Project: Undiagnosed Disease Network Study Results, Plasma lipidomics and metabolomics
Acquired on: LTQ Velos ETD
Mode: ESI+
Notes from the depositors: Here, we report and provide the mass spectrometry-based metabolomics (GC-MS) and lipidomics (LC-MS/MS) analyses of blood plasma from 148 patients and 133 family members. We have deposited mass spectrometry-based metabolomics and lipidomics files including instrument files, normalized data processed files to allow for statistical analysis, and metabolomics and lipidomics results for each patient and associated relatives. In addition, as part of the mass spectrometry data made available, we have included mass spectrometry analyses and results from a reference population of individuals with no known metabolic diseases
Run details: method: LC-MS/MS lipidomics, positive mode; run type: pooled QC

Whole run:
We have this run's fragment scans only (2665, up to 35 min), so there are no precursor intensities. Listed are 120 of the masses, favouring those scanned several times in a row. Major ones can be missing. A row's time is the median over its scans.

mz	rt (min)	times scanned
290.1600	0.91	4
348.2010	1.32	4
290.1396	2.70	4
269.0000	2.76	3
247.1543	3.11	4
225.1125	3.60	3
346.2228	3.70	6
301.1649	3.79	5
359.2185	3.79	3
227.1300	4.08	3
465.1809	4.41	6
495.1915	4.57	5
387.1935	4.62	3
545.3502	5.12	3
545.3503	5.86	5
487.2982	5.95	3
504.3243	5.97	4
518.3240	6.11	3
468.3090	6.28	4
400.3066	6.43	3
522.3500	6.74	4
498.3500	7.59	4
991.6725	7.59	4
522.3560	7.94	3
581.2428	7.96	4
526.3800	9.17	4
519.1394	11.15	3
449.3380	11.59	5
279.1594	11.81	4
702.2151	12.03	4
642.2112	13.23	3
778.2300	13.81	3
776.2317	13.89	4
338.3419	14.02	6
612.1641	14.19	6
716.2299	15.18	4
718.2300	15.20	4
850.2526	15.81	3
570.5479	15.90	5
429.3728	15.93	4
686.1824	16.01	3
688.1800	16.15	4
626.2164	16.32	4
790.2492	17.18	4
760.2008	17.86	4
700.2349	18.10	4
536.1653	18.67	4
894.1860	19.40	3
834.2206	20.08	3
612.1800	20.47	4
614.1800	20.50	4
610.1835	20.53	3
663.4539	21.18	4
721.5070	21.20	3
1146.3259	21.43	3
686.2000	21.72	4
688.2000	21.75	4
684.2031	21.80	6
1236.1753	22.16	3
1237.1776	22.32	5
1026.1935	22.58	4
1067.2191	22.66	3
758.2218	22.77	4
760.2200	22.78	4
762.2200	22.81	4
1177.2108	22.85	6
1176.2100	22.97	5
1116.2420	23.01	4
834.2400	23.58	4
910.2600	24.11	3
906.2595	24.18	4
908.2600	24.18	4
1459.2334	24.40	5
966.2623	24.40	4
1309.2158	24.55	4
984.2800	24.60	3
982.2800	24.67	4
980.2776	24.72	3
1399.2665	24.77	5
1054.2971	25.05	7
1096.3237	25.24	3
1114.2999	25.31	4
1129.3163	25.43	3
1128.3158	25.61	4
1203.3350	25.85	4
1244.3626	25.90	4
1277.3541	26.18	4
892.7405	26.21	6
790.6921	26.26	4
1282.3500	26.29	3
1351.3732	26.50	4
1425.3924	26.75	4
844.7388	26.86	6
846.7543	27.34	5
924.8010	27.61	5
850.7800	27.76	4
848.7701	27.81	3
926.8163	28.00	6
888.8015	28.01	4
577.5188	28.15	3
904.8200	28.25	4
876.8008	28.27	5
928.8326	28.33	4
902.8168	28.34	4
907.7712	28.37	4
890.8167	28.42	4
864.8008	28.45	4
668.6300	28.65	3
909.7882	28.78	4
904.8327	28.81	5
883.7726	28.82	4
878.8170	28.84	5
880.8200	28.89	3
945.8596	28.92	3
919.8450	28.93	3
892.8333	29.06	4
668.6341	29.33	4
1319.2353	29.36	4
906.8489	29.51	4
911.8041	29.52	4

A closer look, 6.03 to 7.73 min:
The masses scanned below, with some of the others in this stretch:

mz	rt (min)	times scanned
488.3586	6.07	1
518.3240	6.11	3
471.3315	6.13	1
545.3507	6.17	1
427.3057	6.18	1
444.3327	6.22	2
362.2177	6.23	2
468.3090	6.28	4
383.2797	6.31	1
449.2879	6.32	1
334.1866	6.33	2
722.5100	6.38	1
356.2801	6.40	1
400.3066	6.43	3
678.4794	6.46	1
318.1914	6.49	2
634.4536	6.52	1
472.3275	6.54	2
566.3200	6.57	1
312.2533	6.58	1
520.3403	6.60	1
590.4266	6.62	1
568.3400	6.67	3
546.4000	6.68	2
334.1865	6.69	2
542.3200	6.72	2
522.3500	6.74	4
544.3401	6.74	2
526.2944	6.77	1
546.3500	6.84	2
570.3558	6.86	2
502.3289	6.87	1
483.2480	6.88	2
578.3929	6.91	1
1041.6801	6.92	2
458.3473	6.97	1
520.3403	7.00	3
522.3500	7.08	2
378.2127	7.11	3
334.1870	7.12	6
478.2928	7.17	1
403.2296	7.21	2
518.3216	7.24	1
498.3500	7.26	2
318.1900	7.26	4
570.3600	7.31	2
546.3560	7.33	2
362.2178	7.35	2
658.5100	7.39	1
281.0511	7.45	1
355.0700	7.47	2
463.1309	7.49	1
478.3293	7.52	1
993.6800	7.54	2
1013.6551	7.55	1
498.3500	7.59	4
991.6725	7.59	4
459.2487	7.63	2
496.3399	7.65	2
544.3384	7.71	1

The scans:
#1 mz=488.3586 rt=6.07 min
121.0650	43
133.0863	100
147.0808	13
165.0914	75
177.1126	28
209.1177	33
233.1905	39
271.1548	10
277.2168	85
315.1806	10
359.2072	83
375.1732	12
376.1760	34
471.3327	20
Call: Likely CC(C)(C)CC(C)(C)c1ccc(OCCOCCOCCOCCOCCOCCO)cc1 (C26H46O7, [M+NH4]+). Class: Benzene and substituted derivatives.
Ranked candidates for C26H46O7 [M+NH4]+:
CC(C)(C)CC(C)(C)c1ccc(OCCOCCOCCOCCOCCOCCO)cc1 (0.73)
something else (0.27)
Peak formulas, by exact mass:
121.0650: C8H9O+
147.0808: C10H11O+
165.0914: C10H13O2+
209.1177: C12H17O3+
233.1905: C16H25O+
271.1548: C14H23O5+
315.1806: C16H27O6+ (loss of C10H23NO)
359.2072: C18H31O7+ (loss of C8H19N)
471.3327: C26H47O7+ (loss of NH3)

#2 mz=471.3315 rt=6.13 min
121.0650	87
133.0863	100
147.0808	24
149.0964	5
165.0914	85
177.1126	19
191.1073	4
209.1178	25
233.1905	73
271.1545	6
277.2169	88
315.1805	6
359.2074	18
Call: Comes out with scan 1, and together they fit one molecule, C26H46O7, as [M+NH4]+ there and [M+H]+ here. Tentatively CC(C)(C)CC(C)(C)c1ccc(OCCOCCOCCOCCOCCOCCO)cc1 (C26H46O7, [M+H]+). Class: Benzene and substituted derivatives.
Ranked candidates for C26H46O7 [M+H]+:
CC(C)(C)CC(C)(C)c1ccc(OCCOCCOCCOCCOCCOCCO)cc1 (0.67)
something else (0.33)
Peak formulas, by exact mass:
121.0650: C8H9O+
147.0808: C10H11O+
149.0964: C10H13O+
165.0914: C10H13O2+
191.1073: C12H15O2+
209.1178: C12H17O3+
233.1905: C16H25O+
271.1545: C14H23O5+
277.2169: C18H29O2+ (loss of C8H18O5)
315.1805: C16H27O6+ (loss of C10H20O)
359.2074: C18H31O7+ (loss of C8H16)

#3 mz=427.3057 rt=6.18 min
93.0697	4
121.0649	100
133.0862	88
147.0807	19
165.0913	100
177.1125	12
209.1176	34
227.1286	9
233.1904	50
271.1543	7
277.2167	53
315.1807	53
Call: Tentatively CC(C)(C)CC(C)(C)c1ccc(OCCOCCOCCOCCOCCO)cc1 (C24H42O6, [M+H]+). Class: Benzene and substituted derivatives.
Ranked candidates for C24H42O6 [M+H]+:
CC(C)(C)CC(C)(C)c1ccc(OCCOCCOCCOCCOCCO)cc1 (0.69)
CCCCCC(C)(C)c1ccc(OCCOCCOCCOCCOCCO)cc1 (0.04)
something else (0.27)
Peak formulas, by exact mass:
93.0697: C7H9+
121.0649: C8H9O+
147.0807: C10H11O+
165.0913: C10H13O2+
209.1176: C12H17O3+
227.1286: C12H19O4+
233.1904: C16H25O+ (loss of C8H18O5)
271.1543: C14H23O5+ (loss of C10H20O)
277.2167: C18H29O2+ (loss of C6H14O4)
315.1807: C16H27O6+ (loss of C8H16)

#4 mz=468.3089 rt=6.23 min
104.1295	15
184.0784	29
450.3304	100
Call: The ion is C22H47NO7P+. Some main peaks are unassigned, so the spectrum may be mixed.

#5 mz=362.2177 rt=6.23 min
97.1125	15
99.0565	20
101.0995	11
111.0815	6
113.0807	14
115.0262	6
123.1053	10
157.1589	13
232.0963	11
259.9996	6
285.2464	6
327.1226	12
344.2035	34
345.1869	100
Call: The ion is C17H32NO7+. A better scan would help confirm this.

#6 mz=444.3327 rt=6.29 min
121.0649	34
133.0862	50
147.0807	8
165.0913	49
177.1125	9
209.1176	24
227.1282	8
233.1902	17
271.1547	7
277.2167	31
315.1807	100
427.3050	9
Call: Comes out with scan 3, and the two masses fit one molecule, C24H42O6, as [M+H]+ there and [M+NH4]+ here. Likely CC(C)(C)CC(C)(C)c1ccc(OCCOCCOCCOCCOCCO)cc1 (C24H42O6, [M+NH4]+). Class: Benzene and substituted derivatives.
Ranked candidates for C24H42O6 [M+NH4]+:
CC(C)(C)CC(C)(C)c1ccc(OCCOCCOCCOCCOCCO)cc1 (0.71)
CCCCCC(C)(C)c1ccc(OCCOCCOCCOCCOCCO)cc1 (0.04)
something else (0.25)
Peak formulas, by exact mass:
121.0649: C8H9O+
147.0807: C10H11O+
165.0913: C10H13O2+
209.1176: C12H17O3+
227.1282: C12H19O4+
233.1902: C16H25O+
271.1547: C14H23O5+ (loss of C10H23NO)
315.1807: C16H27O6+ (loss of C8H19N)
427.3050: C24H43O6+ (loss of NH3)

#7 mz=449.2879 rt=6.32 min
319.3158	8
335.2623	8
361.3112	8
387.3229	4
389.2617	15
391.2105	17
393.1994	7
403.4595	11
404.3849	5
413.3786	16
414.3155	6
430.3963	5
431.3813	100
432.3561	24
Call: The ion is C24H42NaO6+. Another ion of the same compound would help confirm this.

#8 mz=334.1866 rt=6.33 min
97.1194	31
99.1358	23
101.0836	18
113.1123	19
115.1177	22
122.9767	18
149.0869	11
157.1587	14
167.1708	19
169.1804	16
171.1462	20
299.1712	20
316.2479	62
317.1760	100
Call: Ion formula probably C15H28NO7+. A better scan would help confirm this. Some main peaks are unassigned, so the spectrum may be mixed.

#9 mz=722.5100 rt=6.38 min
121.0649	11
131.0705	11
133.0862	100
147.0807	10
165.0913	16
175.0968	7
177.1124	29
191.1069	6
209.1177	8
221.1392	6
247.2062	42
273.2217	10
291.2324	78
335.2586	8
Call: [M+NH4]+ of C37H68O12; a weak lead is CCCCCCCCCc1ccc(OCCOCCOCCOCCOCCOCCOCCOCCOCCOCCOCCO)cc1 or something close to it. Class: Phenol ethers.
Ranked candidates for C37H68O12 [M+NH4]+:
CCCCCCCCCc1ccc(OCCOCCOCCOCCOCCOCCOCCOCCOCCOCCOCCO)cc1 (0.39)
CCCCCCC(C)(C)c1ccc(OCCOCCOCCOCCOCCOCCOCCOCCOCCOCCOCCO)cc1 (0.05)
CCC(C)CCC(CC)c1ccc(OCCOCCOCCOCCOCCOCCOCCOCCOCCOCCOCCO)cc1 (0.05)
CCCCCC(C)(CC)c1ccc(OCCOCCOCCOCCOCCOCCOCCOCCOCCOCCOCCO)cc1 (0.04)
something else (0.47)
Peak formulas, by exact mass:
121.0649: C8H9O+
131.0705: C6H11O3+
133.0862: C6H13O3+
147.0807: C10H11O+
165.0913: C10H13O2+
175.0968: C8H15O4+
177.1124: C8H17O4+
191.1069: C12H15O2+
209.1177: C12H17O3+
221.1392: C10H21O5+
247.2062: C17H27O+
273.2217: C19H29O+
291.2324: C19H31O2+
335.2586: C21H35O3+

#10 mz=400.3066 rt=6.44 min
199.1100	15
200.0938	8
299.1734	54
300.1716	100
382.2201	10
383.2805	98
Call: The ion is C22H42NO5+. A better scan would help confirm this.

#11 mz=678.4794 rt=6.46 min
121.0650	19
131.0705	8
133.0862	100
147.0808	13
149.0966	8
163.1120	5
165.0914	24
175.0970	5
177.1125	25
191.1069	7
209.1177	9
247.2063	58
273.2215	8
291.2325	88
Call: [M+NH4]+ of C35H64O11; a weak lead is CCCCCCCCCc1ccc(OCCOCCOCCOCCOCCOCCOCCOCCOCCOCCO)cc1 or something close to it. Class: Phenol ethers.
Ranked candidates for C35H64O11 [M+NH4]+:
CCCCCCCCCc1ccc(OCCOCCOCCOCCOCCOCCOCCOCCOCCOCCO)cc1 (0.34)
CC(C)CC(C)CC(C)c1ccc(OCCOCCOCCOCCOCCOCCOCCOCCOCCOCCO)cc1 (0.06)
CCC(C)CCC(CC)c1ccc(OCCOCCOCCOCCOCCOCCOCCOCCOCCOCCO)cc1 (0.06)
CCCCCCC(C)(C)c1ccc(OCCOCCOCCOCCOCCOCCOCCOCCOCCOCCO)cc1 (0.04)
CC(C)CCCCCCc1ccc(OCCOCCOCCOCCOCCOCCOCCOCCOCCOCCO)cc1 (0.03)
something else (0.47)
Peak formulas, by exact mass:
121.0650: C8H9O+
131.0705: C6H11O3+
133.0862: C6H13O3+
147.0808: C10H11O+
149.0966: C10H13O+
163.1120: C11H15O+
165.0914: C10H13O2+
175.0970: C8H15O4+
177.1125: C8H17O4+
191.1069: C12H15O2+
209.1177: C12H17O3+
247.2063: C17H27O+
273.2215: C19H29O+
291.2325: C19H31O2+

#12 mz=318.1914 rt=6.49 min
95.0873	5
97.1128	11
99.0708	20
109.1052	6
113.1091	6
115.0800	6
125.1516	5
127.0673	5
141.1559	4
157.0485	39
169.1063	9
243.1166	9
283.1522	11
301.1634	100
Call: Ion formula probably C15H28NO6+. A better scan would help confirm this.
Peak formulas, by exact mass:
301.1634: C15H25O6+ (loss of NH3)

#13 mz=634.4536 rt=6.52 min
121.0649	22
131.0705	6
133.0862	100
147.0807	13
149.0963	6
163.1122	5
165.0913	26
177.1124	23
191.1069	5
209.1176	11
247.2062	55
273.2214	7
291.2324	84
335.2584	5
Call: Tentatively Nonoxynol-9, CCCCCCCCCc1ccc(OCCOCCOCCOCCOCCOCCOCCOCCOCCO)cc1 (C33H60O10, [M+NH4]+). Class: Phenol ethers.
Ranked candidates for C33H60O10 [M+NH4]+:
Nonoxynol-9, CCCCCCCCCc1ccc(OCCOCCOCCOCCOCCOCCOCCOCCOCCO)cc1 (0.52)
CCC(C)CCC(CC)c1ccc(OCCOCCOCCOCCOCCOCCOCCOCCOCCO)cc1 (0.07)
CCC(C)CC(C)(CC)c1ccc(OCCOCCOCCOCCOCCOCCOCCOCCOCCO)cc1 (0.06)
CCCCCCC(C)(C)c1ccc(OCCOCCOCCOCCOCCOCCOCCOCCOCCO)cc1 (0.05)
something else (0.30)
Peak formulas, by exact mass:
121.0649: C8H9O+
131.0705: C6H11O3+
133.0862: C6H13O3+
147.0807: C10H11O+
149.0963: C10H13O+
163.1122: C11H15O+
165.0913: C10H13O2+
177.1124: C8H17O4+
191.1069: C12H15O2+
209.1176: C12H17O3+
247.2062: C17H27O+
273.2214: C19H29O+
291.2324: C19H31O2+
335.2584: C21H35O3+

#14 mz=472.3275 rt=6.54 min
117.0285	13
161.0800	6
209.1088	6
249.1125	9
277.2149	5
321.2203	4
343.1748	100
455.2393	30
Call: C25H46NO7+; most likely C25H42O7 as [M+NH4]+. No structure assigned. Class: Benzene and substituted derivatives. A better scan would help confirm this.
Ranked candidates for C25H42O7 [M+NH4]+:
COC(=O)COCCOCCOCCOCCOc1ccc(C(C)(C)CC(C)(C)C)cc1 (in silico) (0.19)
CCCCCCCCc1ccc(OCCOCCOCCOCCOCC(=O)OC)cc1 (0.04)
something else (0.77)
Peak formulas, by exact mass:
249.1125: C14H17O4+
343.1748: C17H27O7+ (loss of C8H19N)

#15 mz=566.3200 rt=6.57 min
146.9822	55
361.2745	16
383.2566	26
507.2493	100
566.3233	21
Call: Probably LPC 20:4, C28H50NO7P, as [M+Na]+.
Peak formulas, by exact mass:
146.9822: C2H5NaO4P+
361.2745: C23H37O3+
507.2493: C25H41NaO7P+ (loss of C3H9N)
566.3233: C28H50NNaO7P+ precursor

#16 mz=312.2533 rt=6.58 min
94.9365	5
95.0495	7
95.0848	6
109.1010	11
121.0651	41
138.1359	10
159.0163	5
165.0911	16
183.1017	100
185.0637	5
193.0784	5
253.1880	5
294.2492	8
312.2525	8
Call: Likely NP-40, CC(C)(C)CC(C)(C)c1ccc(OCCOCCO)cc1 (C18H30O3, [M+NH4]+).
Ranked candidates for C18H30O3 [M+NH4]+:
NP-40, CC(C)(C)CC(C)(C)c1ccc(OCCOCCO)cc1 (0.74)
something else (0.26)
Peak formulas, by exact mass:
95.0495: C6H7O+
95.0848: C7H11+
109.1010: C8H13+
121.0651: C8H9O+
165.0911: C10H13O2+
183.1017: C10H15O3+ (loss of C8H19N)
312.2525: C18H34NO3+ precursor

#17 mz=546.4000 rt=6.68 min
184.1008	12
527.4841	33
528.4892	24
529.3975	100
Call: The ion is C29H56NO8+. A better scan would help confirm this.

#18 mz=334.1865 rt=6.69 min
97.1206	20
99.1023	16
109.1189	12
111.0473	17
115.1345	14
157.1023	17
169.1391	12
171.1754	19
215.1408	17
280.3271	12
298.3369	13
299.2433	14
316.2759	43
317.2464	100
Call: Ion formula probably C15H28NO7+. A better scan would help confirm this.

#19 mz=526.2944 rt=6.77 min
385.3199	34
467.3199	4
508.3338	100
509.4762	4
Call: Ion formula probably C30H36N7O2+. A better scan would help confirm this.

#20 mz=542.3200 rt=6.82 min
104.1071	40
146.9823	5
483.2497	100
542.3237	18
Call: C26H50NNaO7P+; most likely C26H50NO7P as [M+Na]+. No structure assigned. Class: Glycerophospholipids.
Peak formulas, by exact mass:
104.1071: C5H14NO+
146.9823: C2H5NaO4P+
483.2497: C23H41NaO7P+ (loss of C3H9N)
542.3237: C26H50NNaO7P+ precursor

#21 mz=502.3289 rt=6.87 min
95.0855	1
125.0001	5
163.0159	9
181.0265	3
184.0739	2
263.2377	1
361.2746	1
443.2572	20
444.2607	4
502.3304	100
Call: Probably LPC O-18:4, C26H48NO6P, as [M+H]+.
Peak formulas, by exact mass:
95.0855: C7H11+
125.0001: C2H6O4P+
163.0159: C5H8O4P+
181.0265: C5H10O5P+
184.0739: C5H15NO4P+
263.2377: C18H31O+
361.2746: C23H37O3+
443.2572: C23H40O6P+ (loss of C3H9N)
502.3304: C26H49NO6P+ precursor

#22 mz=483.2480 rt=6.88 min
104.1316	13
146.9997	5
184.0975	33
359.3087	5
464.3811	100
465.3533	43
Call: Ion formula probably C23H41NaO7P+. Another ion of the same compound would help confirm this. Some main peaks are unassigned, so the spectrum may be mixed.

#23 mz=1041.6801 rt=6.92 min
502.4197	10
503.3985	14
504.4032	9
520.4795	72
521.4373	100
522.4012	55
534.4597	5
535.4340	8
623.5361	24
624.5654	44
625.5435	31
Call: Ion formula probably C52H101N2O14P2+. What was isolated is the M+2 isotope of that ion.

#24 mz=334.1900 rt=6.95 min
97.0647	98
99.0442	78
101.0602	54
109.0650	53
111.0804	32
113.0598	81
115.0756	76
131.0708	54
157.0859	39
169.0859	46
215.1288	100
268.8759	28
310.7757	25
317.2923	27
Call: By mass alone: 131.0708 C6H11O3+, 115.0756 C6H11O2+, 113.0598 C6H9O2+, 109.0650 C7H9O+, 101.0602 C5H9O2+, 99.0442 C5H7O2+.

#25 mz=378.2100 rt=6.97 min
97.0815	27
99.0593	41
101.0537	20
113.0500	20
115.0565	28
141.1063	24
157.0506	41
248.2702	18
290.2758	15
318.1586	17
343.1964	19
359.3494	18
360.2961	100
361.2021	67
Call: Unassigned.

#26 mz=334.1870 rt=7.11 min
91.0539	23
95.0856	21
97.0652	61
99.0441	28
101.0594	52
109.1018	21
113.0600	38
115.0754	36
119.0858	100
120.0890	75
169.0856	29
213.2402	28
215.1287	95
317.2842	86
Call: Ion formula probably C15H28NO7+. A better scan would help confirm this.
Peak formulas, by exact mass:
91.0539: C7H7+
95.0856: C7H11+
97.0652: C6H9O+
99.0441: C5H7O2+
101.0594: C5H9O2+
109.1018: C8H13+
113.0600: C6H9O2+
115.0754: C6H11O2+
119.0858: C9H11+
169.0856: C9H13O3+ (loss of C6H15NO4)
215.1287: C11H19O4+ (loss of C4H9NO3)

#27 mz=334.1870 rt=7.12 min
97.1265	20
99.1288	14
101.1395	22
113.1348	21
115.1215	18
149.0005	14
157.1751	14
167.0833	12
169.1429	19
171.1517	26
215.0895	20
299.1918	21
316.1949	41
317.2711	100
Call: Ion formula probably C15H28NO7+. A better scan would help confirm this.

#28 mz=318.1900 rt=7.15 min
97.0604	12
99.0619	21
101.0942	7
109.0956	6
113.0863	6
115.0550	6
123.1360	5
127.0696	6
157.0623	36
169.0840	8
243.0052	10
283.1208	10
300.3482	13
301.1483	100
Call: The ion is C15H28NO6+. A better scan would help confirm this. Some main peaks are unassigned, so the spectrum may be mixed.

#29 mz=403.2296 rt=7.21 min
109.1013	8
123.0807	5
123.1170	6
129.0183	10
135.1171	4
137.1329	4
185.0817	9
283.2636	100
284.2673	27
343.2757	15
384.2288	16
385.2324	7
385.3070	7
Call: By mass alone: 123.1170 C9H15+, 109.1013 C8H13+.

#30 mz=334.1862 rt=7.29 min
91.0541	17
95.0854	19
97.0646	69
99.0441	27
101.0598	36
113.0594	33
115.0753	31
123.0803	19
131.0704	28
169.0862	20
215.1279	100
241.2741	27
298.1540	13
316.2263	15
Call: C15H28NO7+; most likely C15H24O7 as [M+NH4]+. No structure assigned. A better scan would help confirm this.
Peak formulas, by exact mass:
91.0541: C7H7+
95.0854: C7H11+
97.0646: C6H9O+
99.0441: C5H7O2+
101.0598: C5H9O2+
113.0594: C6H9O2+
115.0753: C6H11O2+
123.0803: C8H11O+
131.0704: C6H11O3+
169.0862: C9H13O3+ (loss of C6H15NO4)
215.1279: C11H19O4+ (loss of C4H9NO3)

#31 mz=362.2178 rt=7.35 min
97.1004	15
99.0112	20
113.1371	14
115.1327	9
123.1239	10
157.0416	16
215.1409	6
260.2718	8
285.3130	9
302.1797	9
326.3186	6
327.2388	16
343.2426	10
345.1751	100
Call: The ion is C17H32NO7+. A better scan would help confirm this.

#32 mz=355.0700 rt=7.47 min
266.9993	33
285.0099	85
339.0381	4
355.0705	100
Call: Likely siloxane background ion.

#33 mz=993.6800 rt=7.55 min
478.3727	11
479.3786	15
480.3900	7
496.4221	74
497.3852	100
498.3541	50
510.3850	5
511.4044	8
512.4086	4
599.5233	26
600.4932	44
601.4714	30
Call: Ion formula probably C48H101N2O14P2+. What was isolated is the M+2 isotope of that ion.

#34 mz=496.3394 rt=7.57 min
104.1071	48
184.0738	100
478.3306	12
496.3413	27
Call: Level 3: LPC 16:0 | C24H50NO7P | [M+H]+. The spectrum gives chain length, not branching or attachment site.
Peak formulas, by exact mass:
104.1071: C5H14NO+
184.0738: C5H15NO4P+
478.3306: C24H49NO6P+ (loss of H2O)
496.3413: C24H51NO7P+ precursor

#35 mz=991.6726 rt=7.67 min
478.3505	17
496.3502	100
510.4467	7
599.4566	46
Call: Comes out with scan 34, and the two masses fit one molecule, C24H50NO7P, as [M+H]+ there and [2M+H]+ here. That would make the ion C48H101N2O14P2+.
Peak formulas, by exact mass:
496.3502: C24H50NO9+
599.4566: C31H69O6P2+

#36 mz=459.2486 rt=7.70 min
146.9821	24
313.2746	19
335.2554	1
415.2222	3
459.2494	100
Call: [M+Na]+ of C21H41O7P; a weak lead is C=COP(=O)(O)OCC(O)COC(=O)CCCCCCCCCCCCCCC or something close to it. Class: Glycerophospholipids.
Ranked candidates for C21H41O7P [M+Na]+:
C=COP(=O)(O)OCC(O)COC(=O)CCCCCCCCCCCCCCC (0.25)
CCCCCCCCCCCCCCCC(=O)OCC(O)COP1(=O)OCCO1 (in silico) (0.10)
something else (0.65)
Peak formulas, by exact mass:
146.9821: C2H5NaO4P+
313.2746: C19H37O3+ (loss of C2H4NaO4P)
335.2554: C19H36NaO3+ (loss of C2H5O4P)
415.2222: C19H37NaO6P+ (loss of C2H4O)
459.2494: C21H41NaO7P+ precursor

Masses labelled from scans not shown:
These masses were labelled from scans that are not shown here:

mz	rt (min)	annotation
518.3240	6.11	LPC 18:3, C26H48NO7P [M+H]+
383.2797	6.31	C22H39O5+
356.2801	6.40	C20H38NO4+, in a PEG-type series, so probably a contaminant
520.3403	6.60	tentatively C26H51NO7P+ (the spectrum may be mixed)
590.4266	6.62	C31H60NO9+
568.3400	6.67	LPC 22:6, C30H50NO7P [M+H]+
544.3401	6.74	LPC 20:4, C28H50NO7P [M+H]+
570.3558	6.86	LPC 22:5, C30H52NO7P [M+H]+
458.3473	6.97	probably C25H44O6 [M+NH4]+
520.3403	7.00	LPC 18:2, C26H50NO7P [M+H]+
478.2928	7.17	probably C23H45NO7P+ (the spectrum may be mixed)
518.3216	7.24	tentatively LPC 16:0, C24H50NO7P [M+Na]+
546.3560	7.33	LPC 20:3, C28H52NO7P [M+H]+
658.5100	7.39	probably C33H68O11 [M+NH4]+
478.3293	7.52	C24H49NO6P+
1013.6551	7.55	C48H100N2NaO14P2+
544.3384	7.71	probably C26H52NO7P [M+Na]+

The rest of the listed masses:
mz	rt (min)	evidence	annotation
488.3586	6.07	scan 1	likely CC(C)(C)CC(C)(C)c1ccc(OCCOCCOCCOCCOCCOCCO)cc1, C26H46O7 [M+NH4]+, usually a lab contaminant
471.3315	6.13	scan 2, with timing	probably [M+H]+ of the molecule that gives 488.3586 (C26H46O7), usually a lab contaminant
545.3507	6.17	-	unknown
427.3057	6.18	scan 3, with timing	probably [M+H]+ of the molecule that gives 444.3327 (likely CC(C)(C)CC(C)(C)c1ccc(OCCOCCOCCOCCOCCO)cc1), usually a lab contaminant
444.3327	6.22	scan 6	likely CC(C)(C)CC(C)(C)c1ccc(OCCOCCOCCOCCOCCO)cc1, C24H42O6 [M+NH4]+, usually a lab contaminant
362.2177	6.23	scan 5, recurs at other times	probably C17H32NO7+ (perhaps background, or a peak's tail)
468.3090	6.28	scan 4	probably C22H47NO7P+ (the spectrum may be mixed)
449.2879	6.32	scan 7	probably C24H42NaO6+
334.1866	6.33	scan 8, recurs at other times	tentatively C15H28NO7+ (the spectrum may be mixed) (perhaps background, or a peak's tail)
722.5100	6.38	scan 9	tentatively CCCCCCCCCc1ccc(OCCOCCOCCOCCOCCOCCOCCOCCOCCOCCOCCO)cc1 or an isomer, C37H68O12 [M+NH4]+, usually a lab contaminant
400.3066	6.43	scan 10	probably C22H42NO5+, in a PEG-type series, so probably a contaminant
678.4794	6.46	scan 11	tentatively CCCCCCCCCc1ccc(OCCOCCOCCOCCOCCOCCOCCOCCOCCOCCO)cc1 or an isomer, C35H64O11 [M+NH4]+, usually a lab contaminant
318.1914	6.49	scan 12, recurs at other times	tentatively C15H28NO6+ (perhaps background, or a peak's tail)
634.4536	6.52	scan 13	tentatively Nonoxynol-9, C33H60O10 [M+NH4]+, usually a lab contaminant
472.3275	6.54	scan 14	probably C25H42O7 [M+NH4]+
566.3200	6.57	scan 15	likely LPC 20:4, C28H50NO7P [M+Na]+
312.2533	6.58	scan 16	likely NP-40, C18H30O3 [M+NH4]+, usually a lab contaminant
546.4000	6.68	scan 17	probably C29H56NO8+
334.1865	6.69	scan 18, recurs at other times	tentatively C15H28NO7+ (perhaps background, or a peak's tail)
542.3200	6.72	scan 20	probably C26H50NO7P [M+Na]+
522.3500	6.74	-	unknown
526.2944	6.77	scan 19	tentatively C30H36N7O2+
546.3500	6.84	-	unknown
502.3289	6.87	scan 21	likely LPC O-18:4, C26H48NO6P [M+H]+
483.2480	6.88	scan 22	tentatively C23H41NaO7P+ (the spectrum may be mixed)
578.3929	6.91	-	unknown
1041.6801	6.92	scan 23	perhaps an isotope peak of C52H101N2O14P2+
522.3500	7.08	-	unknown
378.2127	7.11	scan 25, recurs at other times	unknown (perhaps background, or a peak's tail)
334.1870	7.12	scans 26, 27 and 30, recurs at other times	probably C15H24O7 [M+NH4]+ (perhaps background, or a peak's tail)
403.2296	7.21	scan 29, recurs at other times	unknown (perhaps background, or a peak's tail)
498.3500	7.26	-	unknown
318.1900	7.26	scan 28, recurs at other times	probably C15H28NO6+ (the spectrum may be mixed) (perhaps background, or a peak's tail)
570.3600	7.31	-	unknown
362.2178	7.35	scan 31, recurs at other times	probably C17H32NO7+ (perhaps background, or a peak's tail)
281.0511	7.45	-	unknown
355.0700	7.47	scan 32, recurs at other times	probably a siloxane background ion (perhaps background, or a peak's tail)
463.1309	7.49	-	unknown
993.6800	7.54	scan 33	perhaps an isotope peak of C48H101N2O14P2+
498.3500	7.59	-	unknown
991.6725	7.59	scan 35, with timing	probably [2M+H]+ of the molecule that gives 496.3399 (LPC 16:0)
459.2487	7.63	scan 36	tentatively C=COP(=O)(O)OCC(O)COC(=O)CCCCCCCCCCCCCCC or an isomer, C21H41O7P [M+Na]+
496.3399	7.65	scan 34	LPC 16:0, C24H50NO7P [M+H]+

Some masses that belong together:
- At 6.07 min, 2 masses probably come from one molecule, likely CC(C)(C)CC(C)(C)c1ccc(OCCOCCOCCOCCOCCOCCO)cc1 (C26H46O7), usually a lab contaminant: 488.3586 [M+NH4]+ and 471.3315 [M+H]+.
- At 6.22 min, 2 masses probably come from one molecule, likely CC(C)(C)CC(C)(C)c1ccc(OCCOCCOCCOCCOCCO)cc1 (C24H42O6), usually a lab contaminant: 444.3327 [M+NH4]+ and 427.3057 [M+H]+.
- At 7.65 min, 2 masses probably come from one molecule, LPC 16:0 (C24H50NO7P): 496.3399 [M+H]+ and 991.6725 [2M+H]+.